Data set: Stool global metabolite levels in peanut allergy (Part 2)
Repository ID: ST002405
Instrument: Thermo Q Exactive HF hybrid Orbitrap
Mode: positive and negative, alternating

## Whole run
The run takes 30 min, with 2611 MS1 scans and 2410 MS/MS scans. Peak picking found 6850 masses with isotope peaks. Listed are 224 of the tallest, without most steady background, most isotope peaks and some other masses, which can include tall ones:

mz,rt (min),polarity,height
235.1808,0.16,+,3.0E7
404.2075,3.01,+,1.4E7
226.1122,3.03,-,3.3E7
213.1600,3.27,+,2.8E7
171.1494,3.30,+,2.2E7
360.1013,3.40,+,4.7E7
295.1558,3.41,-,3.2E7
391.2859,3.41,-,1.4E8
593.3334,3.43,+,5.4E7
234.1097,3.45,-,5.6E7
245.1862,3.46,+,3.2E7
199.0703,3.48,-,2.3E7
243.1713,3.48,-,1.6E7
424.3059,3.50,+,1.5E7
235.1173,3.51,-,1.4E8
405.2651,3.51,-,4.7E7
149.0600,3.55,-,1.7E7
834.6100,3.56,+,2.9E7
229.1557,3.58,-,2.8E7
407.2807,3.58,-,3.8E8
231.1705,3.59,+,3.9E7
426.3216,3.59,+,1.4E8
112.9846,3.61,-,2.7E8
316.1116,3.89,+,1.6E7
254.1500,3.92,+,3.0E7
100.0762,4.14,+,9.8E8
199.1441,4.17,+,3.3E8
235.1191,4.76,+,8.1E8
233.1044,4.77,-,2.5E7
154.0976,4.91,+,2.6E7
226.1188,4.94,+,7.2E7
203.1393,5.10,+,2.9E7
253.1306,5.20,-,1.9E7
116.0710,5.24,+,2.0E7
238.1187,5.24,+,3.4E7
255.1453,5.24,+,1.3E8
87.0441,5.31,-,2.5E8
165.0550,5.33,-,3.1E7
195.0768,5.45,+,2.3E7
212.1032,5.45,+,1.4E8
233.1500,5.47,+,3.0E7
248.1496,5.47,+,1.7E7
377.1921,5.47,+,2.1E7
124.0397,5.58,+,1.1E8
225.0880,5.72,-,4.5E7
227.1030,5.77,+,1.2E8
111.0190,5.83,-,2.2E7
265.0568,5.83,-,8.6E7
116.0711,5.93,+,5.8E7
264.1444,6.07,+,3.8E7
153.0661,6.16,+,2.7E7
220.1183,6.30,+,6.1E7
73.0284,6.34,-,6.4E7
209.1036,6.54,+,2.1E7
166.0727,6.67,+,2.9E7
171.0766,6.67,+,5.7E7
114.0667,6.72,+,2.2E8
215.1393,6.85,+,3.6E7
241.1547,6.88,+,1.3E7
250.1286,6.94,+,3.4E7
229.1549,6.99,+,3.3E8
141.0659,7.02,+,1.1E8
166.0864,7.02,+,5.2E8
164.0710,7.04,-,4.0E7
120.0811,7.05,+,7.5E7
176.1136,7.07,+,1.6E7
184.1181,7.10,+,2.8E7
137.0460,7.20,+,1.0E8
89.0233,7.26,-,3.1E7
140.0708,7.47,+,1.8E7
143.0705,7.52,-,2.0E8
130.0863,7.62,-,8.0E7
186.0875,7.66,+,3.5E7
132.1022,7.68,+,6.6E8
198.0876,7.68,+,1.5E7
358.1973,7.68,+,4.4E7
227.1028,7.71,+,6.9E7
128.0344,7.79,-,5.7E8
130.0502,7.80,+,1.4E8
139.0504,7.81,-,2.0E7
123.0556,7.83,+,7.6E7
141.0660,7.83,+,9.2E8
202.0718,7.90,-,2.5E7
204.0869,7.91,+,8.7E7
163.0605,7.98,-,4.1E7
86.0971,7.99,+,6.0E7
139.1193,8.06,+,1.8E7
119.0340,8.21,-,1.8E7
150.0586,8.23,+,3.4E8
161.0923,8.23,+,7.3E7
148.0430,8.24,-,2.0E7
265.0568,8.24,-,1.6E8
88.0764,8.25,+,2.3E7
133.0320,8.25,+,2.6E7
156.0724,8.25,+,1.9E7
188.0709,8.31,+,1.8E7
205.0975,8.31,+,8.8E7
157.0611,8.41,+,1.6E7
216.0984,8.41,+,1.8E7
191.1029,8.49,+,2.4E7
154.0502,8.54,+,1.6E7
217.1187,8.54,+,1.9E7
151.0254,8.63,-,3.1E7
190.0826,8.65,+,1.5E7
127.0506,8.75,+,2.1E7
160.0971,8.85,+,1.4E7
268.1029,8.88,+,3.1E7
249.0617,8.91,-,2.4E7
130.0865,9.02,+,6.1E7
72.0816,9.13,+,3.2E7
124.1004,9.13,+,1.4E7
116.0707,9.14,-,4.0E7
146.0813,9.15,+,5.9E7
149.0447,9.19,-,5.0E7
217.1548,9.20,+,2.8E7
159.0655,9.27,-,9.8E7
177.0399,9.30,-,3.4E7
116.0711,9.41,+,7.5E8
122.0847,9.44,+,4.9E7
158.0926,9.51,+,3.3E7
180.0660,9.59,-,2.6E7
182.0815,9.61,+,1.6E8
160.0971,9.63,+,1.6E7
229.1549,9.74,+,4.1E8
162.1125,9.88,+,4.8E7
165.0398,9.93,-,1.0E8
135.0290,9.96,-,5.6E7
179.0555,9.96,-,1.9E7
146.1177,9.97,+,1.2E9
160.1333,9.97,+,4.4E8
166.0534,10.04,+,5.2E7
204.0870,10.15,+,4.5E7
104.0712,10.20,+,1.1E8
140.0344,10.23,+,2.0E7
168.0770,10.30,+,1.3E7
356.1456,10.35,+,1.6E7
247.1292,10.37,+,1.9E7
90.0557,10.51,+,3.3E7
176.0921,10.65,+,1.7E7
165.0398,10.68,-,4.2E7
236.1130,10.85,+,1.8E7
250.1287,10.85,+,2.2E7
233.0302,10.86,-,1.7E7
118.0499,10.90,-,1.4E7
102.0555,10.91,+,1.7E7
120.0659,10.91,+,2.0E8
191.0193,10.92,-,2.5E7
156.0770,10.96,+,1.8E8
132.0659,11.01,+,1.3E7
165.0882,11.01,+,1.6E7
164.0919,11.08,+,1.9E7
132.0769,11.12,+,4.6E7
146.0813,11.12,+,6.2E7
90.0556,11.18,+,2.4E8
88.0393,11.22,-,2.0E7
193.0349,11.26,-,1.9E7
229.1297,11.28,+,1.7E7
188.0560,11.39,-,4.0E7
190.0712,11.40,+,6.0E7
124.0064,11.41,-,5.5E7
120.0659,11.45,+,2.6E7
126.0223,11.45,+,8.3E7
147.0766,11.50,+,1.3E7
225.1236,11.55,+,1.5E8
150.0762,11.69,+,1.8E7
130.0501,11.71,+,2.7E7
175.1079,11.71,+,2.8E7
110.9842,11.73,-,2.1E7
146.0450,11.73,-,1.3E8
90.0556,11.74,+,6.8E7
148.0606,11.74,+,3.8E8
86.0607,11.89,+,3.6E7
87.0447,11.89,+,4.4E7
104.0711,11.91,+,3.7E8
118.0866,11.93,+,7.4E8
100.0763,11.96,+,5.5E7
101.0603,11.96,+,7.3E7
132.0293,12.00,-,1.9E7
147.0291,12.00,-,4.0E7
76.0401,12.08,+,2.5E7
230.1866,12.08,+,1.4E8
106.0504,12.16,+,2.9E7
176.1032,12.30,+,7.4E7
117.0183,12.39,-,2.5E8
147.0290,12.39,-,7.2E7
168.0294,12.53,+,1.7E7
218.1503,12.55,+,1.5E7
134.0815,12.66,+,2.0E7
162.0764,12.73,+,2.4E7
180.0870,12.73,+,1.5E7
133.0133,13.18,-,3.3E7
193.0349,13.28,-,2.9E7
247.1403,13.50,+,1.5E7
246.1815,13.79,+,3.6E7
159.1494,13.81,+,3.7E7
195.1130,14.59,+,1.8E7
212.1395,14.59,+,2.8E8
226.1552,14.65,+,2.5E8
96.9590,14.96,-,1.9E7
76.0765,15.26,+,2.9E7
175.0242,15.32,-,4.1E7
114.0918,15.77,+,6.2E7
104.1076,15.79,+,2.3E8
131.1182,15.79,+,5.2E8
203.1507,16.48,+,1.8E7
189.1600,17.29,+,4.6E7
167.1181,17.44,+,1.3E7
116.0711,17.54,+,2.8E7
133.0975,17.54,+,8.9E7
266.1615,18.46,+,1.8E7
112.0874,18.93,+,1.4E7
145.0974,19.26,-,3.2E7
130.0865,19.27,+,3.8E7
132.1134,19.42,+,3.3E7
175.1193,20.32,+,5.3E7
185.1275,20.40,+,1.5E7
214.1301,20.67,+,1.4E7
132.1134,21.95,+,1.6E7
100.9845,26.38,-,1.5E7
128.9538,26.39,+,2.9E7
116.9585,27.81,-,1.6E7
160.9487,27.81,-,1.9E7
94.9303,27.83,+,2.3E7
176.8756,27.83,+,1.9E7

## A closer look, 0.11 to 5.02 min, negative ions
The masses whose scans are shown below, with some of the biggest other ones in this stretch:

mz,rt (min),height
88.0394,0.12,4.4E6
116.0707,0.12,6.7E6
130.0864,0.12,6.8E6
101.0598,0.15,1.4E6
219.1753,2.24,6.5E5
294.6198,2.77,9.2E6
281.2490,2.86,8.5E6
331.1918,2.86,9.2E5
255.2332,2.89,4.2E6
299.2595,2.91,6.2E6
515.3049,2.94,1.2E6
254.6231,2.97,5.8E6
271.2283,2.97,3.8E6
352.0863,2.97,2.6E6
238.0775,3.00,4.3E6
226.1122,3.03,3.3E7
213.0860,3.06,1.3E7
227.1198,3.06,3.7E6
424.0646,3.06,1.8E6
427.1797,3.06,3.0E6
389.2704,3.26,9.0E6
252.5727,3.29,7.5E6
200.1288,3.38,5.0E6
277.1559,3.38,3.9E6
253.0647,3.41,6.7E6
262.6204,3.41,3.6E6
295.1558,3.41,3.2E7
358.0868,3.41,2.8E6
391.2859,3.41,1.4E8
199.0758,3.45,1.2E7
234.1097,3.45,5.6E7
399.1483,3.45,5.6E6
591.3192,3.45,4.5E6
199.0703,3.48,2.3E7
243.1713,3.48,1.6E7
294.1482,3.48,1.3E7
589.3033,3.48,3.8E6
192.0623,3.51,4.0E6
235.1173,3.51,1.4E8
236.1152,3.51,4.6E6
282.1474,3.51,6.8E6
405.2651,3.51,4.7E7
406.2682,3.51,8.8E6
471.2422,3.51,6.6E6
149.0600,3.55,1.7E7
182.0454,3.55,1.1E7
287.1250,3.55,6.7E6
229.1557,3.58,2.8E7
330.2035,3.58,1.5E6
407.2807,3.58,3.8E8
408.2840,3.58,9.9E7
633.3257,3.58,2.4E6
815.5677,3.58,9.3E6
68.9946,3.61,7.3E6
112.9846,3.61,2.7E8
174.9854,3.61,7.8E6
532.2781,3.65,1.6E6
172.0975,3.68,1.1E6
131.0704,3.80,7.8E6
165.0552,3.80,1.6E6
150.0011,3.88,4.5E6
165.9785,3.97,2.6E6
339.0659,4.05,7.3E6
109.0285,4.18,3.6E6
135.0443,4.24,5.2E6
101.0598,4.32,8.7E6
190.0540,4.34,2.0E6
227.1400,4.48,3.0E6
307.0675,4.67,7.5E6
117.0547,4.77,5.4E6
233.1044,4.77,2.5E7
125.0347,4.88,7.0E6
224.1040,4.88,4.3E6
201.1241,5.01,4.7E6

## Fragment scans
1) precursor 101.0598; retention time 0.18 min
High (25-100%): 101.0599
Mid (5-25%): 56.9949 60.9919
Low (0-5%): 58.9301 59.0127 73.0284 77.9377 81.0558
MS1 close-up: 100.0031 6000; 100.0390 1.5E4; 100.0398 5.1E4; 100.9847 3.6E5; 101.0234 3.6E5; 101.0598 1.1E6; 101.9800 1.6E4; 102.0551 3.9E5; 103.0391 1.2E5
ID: Mass differences fit C2H4 to 73.0284, C3H6 to 59.0127.

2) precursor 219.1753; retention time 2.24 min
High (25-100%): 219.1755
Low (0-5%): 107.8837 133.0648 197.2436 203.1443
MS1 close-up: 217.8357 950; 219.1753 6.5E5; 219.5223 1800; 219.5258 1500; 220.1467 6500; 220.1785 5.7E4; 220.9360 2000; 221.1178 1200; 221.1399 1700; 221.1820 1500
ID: Ion C15H23O-, likely [M-H]- of C15H24O; structure open.

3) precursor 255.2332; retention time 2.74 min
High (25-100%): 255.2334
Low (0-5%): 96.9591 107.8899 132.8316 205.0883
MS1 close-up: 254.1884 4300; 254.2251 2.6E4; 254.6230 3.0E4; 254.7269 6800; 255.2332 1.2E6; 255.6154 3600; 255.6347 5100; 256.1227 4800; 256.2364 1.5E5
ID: Ion formula C16H31O2-; adduct and structure open.

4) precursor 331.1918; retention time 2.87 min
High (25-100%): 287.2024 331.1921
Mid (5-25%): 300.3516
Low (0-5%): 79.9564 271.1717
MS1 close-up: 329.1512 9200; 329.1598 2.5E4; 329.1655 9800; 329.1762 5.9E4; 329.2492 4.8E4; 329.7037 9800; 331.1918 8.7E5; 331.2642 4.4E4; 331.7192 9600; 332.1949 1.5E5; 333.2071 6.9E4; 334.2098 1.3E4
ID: [M-H]- of C20H28O4; a weak lead is Carnosic acid, CC(C)c1cc2c(c(O)c1O)C1(C(=O)O)CCCC(C)(C)C1CC2 or something close to it. Likely class: Prenol lipids.
Candidates for C20H28O4 [M-H]-, with the chance of each: Carnosic acid, CC(C)c1cc2c(c(O)c1O)C1(C(=O)O)CCCC(C)(C)C1CC2: 0.45 | not listed: 0.55
Fragment ions: 271.1717 C18H23O2- loss of C2H4O2 | 287.2024 C19H27O2- loss of CO2 | 331.1921 precursor

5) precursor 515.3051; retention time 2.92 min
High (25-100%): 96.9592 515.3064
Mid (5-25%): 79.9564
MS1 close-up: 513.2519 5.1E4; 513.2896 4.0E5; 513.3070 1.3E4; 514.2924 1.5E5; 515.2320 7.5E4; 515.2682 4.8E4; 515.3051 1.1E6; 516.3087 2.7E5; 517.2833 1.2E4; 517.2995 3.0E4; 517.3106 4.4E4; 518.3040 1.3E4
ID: Ion C27H47O7S-, likely [M-H]- of C27H48O7S; structure open.

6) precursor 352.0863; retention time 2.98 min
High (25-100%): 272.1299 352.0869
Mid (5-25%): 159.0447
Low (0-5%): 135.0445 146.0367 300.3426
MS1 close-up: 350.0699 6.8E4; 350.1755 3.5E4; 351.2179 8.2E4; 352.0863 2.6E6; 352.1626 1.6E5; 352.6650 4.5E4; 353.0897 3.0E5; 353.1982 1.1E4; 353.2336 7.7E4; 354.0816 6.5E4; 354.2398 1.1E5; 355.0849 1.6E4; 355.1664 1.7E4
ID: Ion C16H18NO6S-, likely [M-H]- of C16H19NO6S; structure open.
Fragment ions: 159.0447 C10H7O2- | 272.1299 C16H18NO3- loss of SO3 | 352.0869 precursor

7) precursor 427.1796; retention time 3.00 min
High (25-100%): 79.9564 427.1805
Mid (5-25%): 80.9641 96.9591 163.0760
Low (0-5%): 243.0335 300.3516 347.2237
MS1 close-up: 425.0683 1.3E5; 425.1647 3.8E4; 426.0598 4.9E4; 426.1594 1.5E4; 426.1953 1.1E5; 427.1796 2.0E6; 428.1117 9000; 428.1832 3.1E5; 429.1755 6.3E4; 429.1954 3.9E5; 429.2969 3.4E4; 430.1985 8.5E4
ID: Tentative composition C21H31O7S-. A better scan would help confirm this.

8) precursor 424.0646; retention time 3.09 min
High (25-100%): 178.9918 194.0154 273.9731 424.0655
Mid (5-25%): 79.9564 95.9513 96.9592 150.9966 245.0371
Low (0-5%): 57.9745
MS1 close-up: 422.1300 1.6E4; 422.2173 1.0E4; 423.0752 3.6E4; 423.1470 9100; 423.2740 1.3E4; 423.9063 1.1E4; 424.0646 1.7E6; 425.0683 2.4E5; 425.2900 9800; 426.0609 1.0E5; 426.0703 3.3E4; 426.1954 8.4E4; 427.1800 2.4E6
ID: Formula candidates: C14H19NO12P-, score 0.75; C17H18N3O6S2-, score 0.25. Top candidate: [M-H]- of C14H20NO12P.

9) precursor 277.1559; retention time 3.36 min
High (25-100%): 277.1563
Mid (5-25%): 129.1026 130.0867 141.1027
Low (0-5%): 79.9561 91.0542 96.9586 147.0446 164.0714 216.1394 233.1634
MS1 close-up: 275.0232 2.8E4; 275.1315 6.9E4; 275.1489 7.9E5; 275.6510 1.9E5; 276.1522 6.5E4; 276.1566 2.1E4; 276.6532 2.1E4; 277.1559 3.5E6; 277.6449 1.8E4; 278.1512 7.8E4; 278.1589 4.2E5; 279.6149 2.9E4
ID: Ion formula C15H21N2O3-; adduct and structure open. A better scan would help confirm this.

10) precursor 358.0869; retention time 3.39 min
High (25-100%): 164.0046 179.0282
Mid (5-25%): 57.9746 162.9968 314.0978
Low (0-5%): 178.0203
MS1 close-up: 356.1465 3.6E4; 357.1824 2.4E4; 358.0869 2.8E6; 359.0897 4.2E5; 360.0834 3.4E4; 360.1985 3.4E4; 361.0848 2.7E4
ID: [M-H]- of C17H17N3O4S, probably Omeprazole sulfide 5-carboxylic acid, COc1ccc2nc(SCc3ncc(C(=O)O)c(OC)c3C)[nH]c2c1. Likely class: Benzimidazoles.
Candidates for C17H17N3O4S [M-H]-, with the chance of each: Omeprazole sulfide 5-carboxylic acid, COc1ccc2nc(SCc3ncc(C(=O)O)c(OC)c3C)[nH]c2c1: 0.70 | COc1ccc2nc(SCc3ncc(C)c(OC)c3C(=O)O)[nH]c2c1 (in silico): 0.06 | not listed: 0.24
Fragment ions: 164.0046 C7H4N2OS-• | 179.0282 C8H7N2OS- (*Sc1nc2ccc(OC)cc2[nH]1) | 314.0978 C16H16N3O2S- loss of CO2

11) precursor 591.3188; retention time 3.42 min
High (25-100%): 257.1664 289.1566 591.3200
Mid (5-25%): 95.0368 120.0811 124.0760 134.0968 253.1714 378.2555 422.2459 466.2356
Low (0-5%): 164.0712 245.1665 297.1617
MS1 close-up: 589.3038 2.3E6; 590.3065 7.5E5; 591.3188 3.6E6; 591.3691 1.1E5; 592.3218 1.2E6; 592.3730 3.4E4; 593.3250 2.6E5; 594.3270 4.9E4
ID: Ion C33H43N4O6-, likely [M-H]- of C33H44N4O6; structure open. Likely class: Tetrapyrroles and derivatives.
Candidates for C33H44N4O6 [M-H]-, with the chance of each: Urobilinogen, CCC1=C(C)C(Cc2[nH]c(Cc3[nH]c(CC4NC(=O)C(C)=C4CC)c(C)c3CCC(=O)O)c(CCC(=O)O)c2C)NC1=O: 0.43 | CCC1=C(C)C(Cc2[nH]c(Cc3[nH]c(CC4NC(=O)C(CC)=C4C)c(C)c3CCC(=O)O)c(CCC(=O)O)c2C)NC1=O: 0.06 | not listed: 0.51
Fragment ions: 124.0760 C5H8N4-• | 164.0712 C9H10NO2- | 245.1665 C15H21N2O- | 253.1714 C17H21N2- | 257.1664 C16H21N2O- | 289.1566 C16H21N2O3- | 297.1617 C18H21N2O2- | 378.2555 C24H32N3O- | 422.2459 C25H32N3O3- | 466.2356 C26H32N3O5- | 591.3200 precursor

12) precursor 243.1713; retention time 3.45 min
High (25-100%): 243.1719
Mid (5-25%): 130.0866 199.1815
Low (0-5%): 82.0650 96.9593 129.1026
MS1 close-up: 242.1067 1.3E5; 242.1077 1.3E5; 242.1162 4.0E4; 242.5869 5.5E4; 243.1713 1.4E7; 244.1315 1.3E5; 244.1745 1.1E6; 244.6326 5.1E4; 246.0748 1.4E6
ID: Tentative composition C12H23N2O3-. This spectrum alone may not be enough to confirm it.

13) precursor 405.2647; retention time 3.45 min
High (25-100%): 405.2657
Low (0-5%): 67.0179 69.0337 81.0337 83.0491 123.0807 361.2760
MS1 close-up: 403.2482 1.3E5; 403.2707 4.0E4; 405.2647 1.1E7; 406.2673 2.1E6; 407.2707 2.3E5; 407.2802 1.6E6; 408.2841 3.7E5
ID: Ion formula C24H37O5-; adduct and structure open.

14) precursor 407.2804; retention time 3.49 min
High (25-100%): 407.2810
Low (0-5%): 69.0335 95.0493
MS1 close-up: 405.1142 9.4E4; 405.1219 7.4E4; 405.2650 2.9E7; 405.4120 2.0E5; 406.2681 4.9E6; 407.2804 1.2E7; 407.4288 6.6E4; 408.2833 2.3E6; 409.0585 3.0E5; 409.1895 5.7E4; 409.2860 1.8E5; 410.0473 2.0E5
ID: Tentative composition C24H39O5-.

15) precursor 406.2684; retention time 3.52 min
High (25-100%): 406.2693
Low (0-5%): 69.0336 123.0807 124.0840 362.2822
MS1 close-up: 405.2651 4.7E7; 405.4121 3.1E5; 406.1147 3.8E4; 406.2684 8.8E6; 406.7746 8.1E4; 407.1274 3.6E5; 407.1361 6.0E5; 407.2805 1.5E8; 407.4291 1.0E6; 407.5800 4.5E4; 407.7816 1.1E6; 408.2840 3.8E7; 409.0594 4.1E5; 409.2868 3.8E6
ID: Ion formula C24H37O5-; adduct and structure open. The selected precursor is its M+1 isotope peak.

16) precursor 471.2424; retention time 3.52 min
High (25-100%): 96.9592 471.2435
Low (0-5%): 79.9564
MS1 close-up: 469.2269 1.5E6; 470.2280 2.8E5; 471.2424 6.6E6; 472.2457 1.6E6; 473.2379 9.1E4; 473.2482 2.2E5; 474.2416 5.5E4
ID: Tentative composition C24H39O7S-. A better scan would help confirm this.

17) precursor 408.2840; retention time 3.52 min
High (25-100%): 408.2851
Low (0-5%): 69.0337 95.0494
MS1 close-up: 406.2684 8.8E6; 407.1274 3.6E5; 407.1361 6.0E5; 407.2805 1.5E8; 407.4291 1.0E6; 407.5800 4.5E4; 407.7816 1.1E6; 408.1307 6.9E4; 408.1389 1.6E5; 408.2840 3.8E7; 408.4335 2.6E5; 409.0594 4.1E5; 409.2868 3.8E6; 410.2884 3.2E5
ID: Ion formula C24H39O5-; adduct and structure open. The selected precursor is its M+1 isotope peak.

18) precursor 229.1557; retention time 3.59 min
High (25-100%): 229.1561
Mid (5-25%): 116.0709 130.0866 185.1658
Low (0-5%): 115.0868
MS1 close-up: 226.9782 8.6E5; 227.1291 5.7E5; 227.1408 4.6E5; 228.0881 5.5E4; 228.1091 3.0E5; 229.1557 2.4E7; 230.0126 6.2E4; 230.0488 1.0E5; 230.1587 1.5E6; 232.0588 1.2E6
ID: Ion C11H21N2O3-, likely [M-H]- of C11H22N2O3; structure open. Likely class: Carboxylic acids and derivatives. A better scan would help confirm this.
Candidates for C11H22N2O3 [M-H]-, with the chance of each: Leucylvaline, CC(C)CC(N)C(=O)NC(C(=O)O)C(C)C: 0.24 | H-Ile-Val-OH, CCC(C)C(N)C(=O)NC(C(=O)O)C(C)C: 0.10 | not listed: 0.66
Fragment ions: 185.1658 C10H21N2O- loss of CO2 | 229.1561 precursor

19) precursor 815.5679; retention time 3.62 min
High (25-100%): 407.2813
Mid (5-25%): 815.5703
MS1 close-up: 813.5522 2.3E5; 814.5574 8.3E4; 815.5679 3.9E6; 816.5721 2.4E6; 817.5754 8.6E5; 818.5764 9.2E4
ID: Tentative composition C48H79O10-. Another ion of the same compound would help confirm this.
Fragment ions: 407.2813 C24H39O5- | 815.5703 precursor

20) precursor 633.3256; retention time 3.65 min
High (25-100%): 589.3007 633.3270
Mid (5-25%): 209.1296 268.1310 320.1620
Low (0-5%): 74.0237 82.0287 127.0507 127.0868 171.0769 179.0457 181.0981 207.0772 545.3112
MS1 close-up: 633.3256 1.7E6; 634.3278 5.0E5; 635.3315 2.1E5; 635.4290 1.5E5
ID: Ion C30H45N6O9-, likely [M-H]- of C30H46N6O9; structure open. Likely class: Polypeptides.
Candidates for C30H46N6O9 [M-H]-, with the chance of each: CC(C)CC(NC(=O)C1CCCN1C(=O)C1CCC(=O)N1)C(=O)N1CCCC1C(=O)N1CCCC1C(=O)NC(C(=O)O)C(C)O (in silico): 0.15 | CCC(C)C(NC(=O)C1CCCN1C(=O)C1CCC(=O)N1)C(=O)N1CCCC1C(=O)N1CCCC1C(=O)NC(C(=O)O)C(C)O (in silico): 0.07 | not listed: 0.78
Fragment ions: 181.0981 C9H13N2O2- | 207.0772 C10H11N2O3- | 209.1296 C11H17N2O2- | 268.1310 C12H18N3O4- | 320.1620 C16H22N3O4- | 545.3112 C27H41N6O6- loss of C3H4O3 | 589.3007 C28H41N6O8- loss of C2H4O | 633.3270 precursor

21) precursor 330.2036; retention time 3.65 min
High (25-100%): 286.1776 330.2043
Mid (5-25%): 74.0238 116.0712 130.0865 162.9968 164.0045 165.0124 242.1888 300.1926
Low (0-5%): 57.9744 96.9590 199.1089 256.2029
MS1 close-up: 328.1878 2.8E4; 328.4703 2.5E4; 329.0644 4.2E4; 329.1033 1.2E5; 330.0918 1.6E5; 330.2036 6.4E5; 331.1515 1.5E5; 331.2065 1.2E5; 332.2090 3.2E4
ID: Tentative composition C15H28N3O5-.

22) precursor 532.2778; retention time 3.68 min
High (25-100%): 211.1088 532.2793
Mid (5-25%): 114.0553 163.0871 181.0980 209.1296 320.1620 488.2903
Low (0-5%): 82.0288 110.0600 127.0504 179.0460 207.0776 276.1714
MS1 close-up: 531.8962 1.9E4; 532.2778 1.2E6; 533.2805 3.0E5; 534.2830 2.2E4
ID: Ion formula C26H38N5O7-; adduct and structure open. Likely class: Polypeptides.
Fragment ions: 163.0871 C7H9N5-• | 179.0460 C8H7N2O3- | 181.0980 C9H13N2O2- | 207.0776 C10H11N2O3- | 209.1296 C11H17N2O2- | 211.1088 C10H15N2O3- | 276.1714 C15H22N3O2- | 320.1620 C16H22N3O4- | 488.2903 C25H38N5O5- loss of CO2 | 532.2793 precursor

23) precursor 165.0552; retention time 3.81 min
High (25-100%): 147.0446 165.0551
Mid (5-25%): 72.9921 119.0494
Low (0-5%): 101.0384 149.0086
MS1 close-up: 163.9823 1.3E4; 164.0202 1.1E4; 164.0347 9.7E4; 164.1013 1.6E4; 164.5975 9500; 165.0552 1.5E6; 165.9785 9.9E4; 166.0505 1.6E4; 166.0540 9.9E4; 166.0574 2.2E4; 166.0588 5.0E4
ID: Tentative composition C9H9O3-. This spectrum alone may not be enough to confirm it.
Fragment ions: 147.0446 C9H7O2- loss of H2O | 165.0551 precursor

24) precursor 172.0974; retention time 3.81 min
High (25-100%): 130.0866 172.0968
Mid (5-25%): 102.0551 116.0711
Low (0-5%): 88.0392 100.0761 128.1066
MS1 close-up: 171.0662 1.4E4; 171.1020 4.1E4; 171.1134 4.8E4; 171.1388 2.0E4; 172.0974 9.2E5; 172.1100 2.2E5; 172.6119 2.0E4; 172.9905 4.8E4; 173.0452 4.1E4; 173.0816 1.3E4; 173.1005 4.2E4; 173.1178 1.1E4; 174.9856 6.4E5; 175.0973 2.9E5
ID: Mass differences fit C2H2O to 130.0866. Fragments with one fitting formula: 116.0711 C5H10NO2-.

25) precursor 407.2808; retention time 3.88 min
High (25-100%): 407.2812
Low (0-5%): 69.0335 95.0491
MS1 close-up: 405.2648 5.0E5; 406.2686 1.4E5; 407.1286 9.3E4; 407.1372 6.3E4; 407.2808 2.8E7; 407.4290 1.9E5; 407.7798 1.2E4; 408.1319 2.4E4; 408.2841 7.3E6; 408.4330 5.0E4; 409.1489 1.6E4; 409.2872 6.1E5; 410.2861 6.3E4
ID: Tentative composition C24H39O5-.

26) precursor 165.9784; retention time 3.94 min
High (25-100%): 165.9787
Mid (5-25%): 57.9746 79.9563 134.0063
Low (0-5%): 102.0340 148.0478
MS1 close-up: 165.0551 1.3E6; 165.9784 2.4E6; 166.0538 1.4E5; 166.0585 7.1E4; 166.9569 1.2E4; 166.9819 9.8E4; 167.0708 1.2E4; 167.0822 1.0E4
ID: Ion formula C7H4NS2-; adduct and structure open. A better scan would help confirm this.

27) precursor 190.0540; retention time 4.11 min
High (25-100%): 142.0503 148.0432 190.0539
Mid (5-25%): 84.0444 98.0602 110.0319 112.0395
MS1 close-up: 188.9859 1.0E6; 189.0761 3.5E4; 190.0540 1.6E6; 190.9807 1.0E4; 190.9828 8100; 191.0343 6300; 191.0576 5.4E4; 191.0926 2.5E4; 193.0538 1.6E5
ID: N-acetyl-dl-methionine, C7H13NO3S, [M-H]-, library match (level 2). SMILES CSCCC(NC(C)=O)C(=O)O. Belongs to Organic acids and derivatives > Carboxylic acids and derivatives.
Fragment ions: 148.0432 C5H10NO2S- loss of C2H2O | 190.0539 precursor

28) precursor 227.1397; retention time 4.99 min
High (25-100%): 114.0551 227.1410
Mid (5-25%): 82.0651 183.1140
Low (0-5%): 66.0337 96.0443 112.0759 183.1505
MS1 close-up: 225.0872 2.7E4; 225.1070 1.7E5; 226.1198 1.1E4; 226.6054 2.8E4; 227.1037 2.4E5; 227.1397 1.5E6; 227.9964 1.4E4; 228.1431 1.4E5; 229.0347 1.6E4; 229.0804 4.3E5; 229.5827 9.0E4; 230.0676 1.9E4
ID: Tentative composition C11H19N2O3-. This spectrum alone may not be enough to confirm it.

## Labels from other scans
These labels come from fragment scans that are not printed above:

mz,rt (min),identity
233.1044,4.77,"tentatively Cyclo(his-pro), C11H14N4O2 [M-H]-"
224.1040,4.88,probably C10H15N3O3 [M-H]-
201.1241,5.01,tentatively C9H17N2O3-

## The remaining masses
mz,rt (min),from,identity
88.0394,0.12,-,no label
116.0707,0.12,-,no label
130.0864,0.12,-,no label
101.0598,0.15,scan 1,no label
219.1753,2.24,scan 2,probably C15H24O [M-H]-
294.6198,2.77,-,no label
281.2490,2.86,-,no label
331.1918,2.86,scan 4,"tentatively Carnosic acid or an isomer, C20H28O4 [M-H]-"
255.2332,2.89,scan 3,probably C16H31O2-
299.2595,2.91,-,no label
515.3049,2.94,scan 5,probably C27H48O7S [M-H]-
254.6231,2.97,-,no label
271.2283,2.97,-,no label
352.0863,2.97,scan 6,probably C16H19NO6S [M-H]-
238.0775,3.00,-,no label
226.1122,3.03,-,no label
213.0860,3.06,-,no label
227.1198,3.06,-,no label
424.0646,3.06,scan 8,no label
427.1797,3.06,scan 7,tentatively C21H31O7S-
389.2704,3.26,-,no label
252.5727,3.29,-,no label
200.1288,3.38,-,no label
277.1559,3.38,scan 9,probably C15H21N2O3-
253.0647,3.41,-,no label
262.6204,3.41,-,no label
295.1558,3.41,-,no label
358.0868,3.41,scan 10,"likely Omeprazole sulfide 5-carboxylic acid, C17H17N3O4S [M-H]-"
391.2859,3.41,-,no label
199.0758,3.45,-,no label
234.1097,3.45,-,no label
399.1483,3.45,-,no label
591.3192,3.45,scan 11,probably C33H44N4O6 [M-H]-
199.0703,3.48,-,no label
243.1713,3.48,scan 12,tentatively C12H23N2O3-
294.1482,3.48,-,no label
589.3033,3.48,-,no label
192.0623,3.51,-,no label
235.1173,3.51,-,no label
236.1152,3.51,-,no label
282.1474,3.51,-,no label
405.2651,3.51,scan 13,probably C24H37O5-
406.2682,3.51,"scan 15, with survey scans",probably an isotope peak of 405.2651
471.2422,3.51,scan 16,tentatively C24H39O7S-
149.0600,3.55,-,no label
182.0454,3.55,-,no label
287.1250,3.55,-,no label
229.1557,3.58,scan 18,probably C11H22N2O3 [M-H]-
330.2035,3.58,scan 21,tentatively C15H28N3O5-
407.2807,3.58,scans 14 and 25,tentatively C24H39O5-
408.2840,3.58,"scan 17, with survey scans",probably an isotope peak of 407.2807
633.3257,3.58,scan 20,probably C30H46N6O9 [M-H]-
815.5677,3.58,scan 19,tentatively C48H79O10-
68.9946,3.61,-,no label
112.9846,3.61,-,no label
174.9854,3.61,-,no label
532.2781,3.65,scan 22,C26H38N5O7-
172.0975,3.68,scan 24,no label
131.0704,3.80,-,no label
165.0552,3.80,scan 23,tentatively C9H9O3-
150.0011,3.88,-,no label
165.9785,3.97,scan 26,probably C7H4NS2-
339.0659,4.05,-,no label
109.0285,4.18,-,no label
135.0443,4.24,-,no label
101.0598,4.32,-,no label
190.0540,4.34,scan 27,"putatively N-acetyl-dl-methionine, C7H13NO3S [M-H]-"
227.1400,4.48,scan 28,tentatively C11H19N2O3-
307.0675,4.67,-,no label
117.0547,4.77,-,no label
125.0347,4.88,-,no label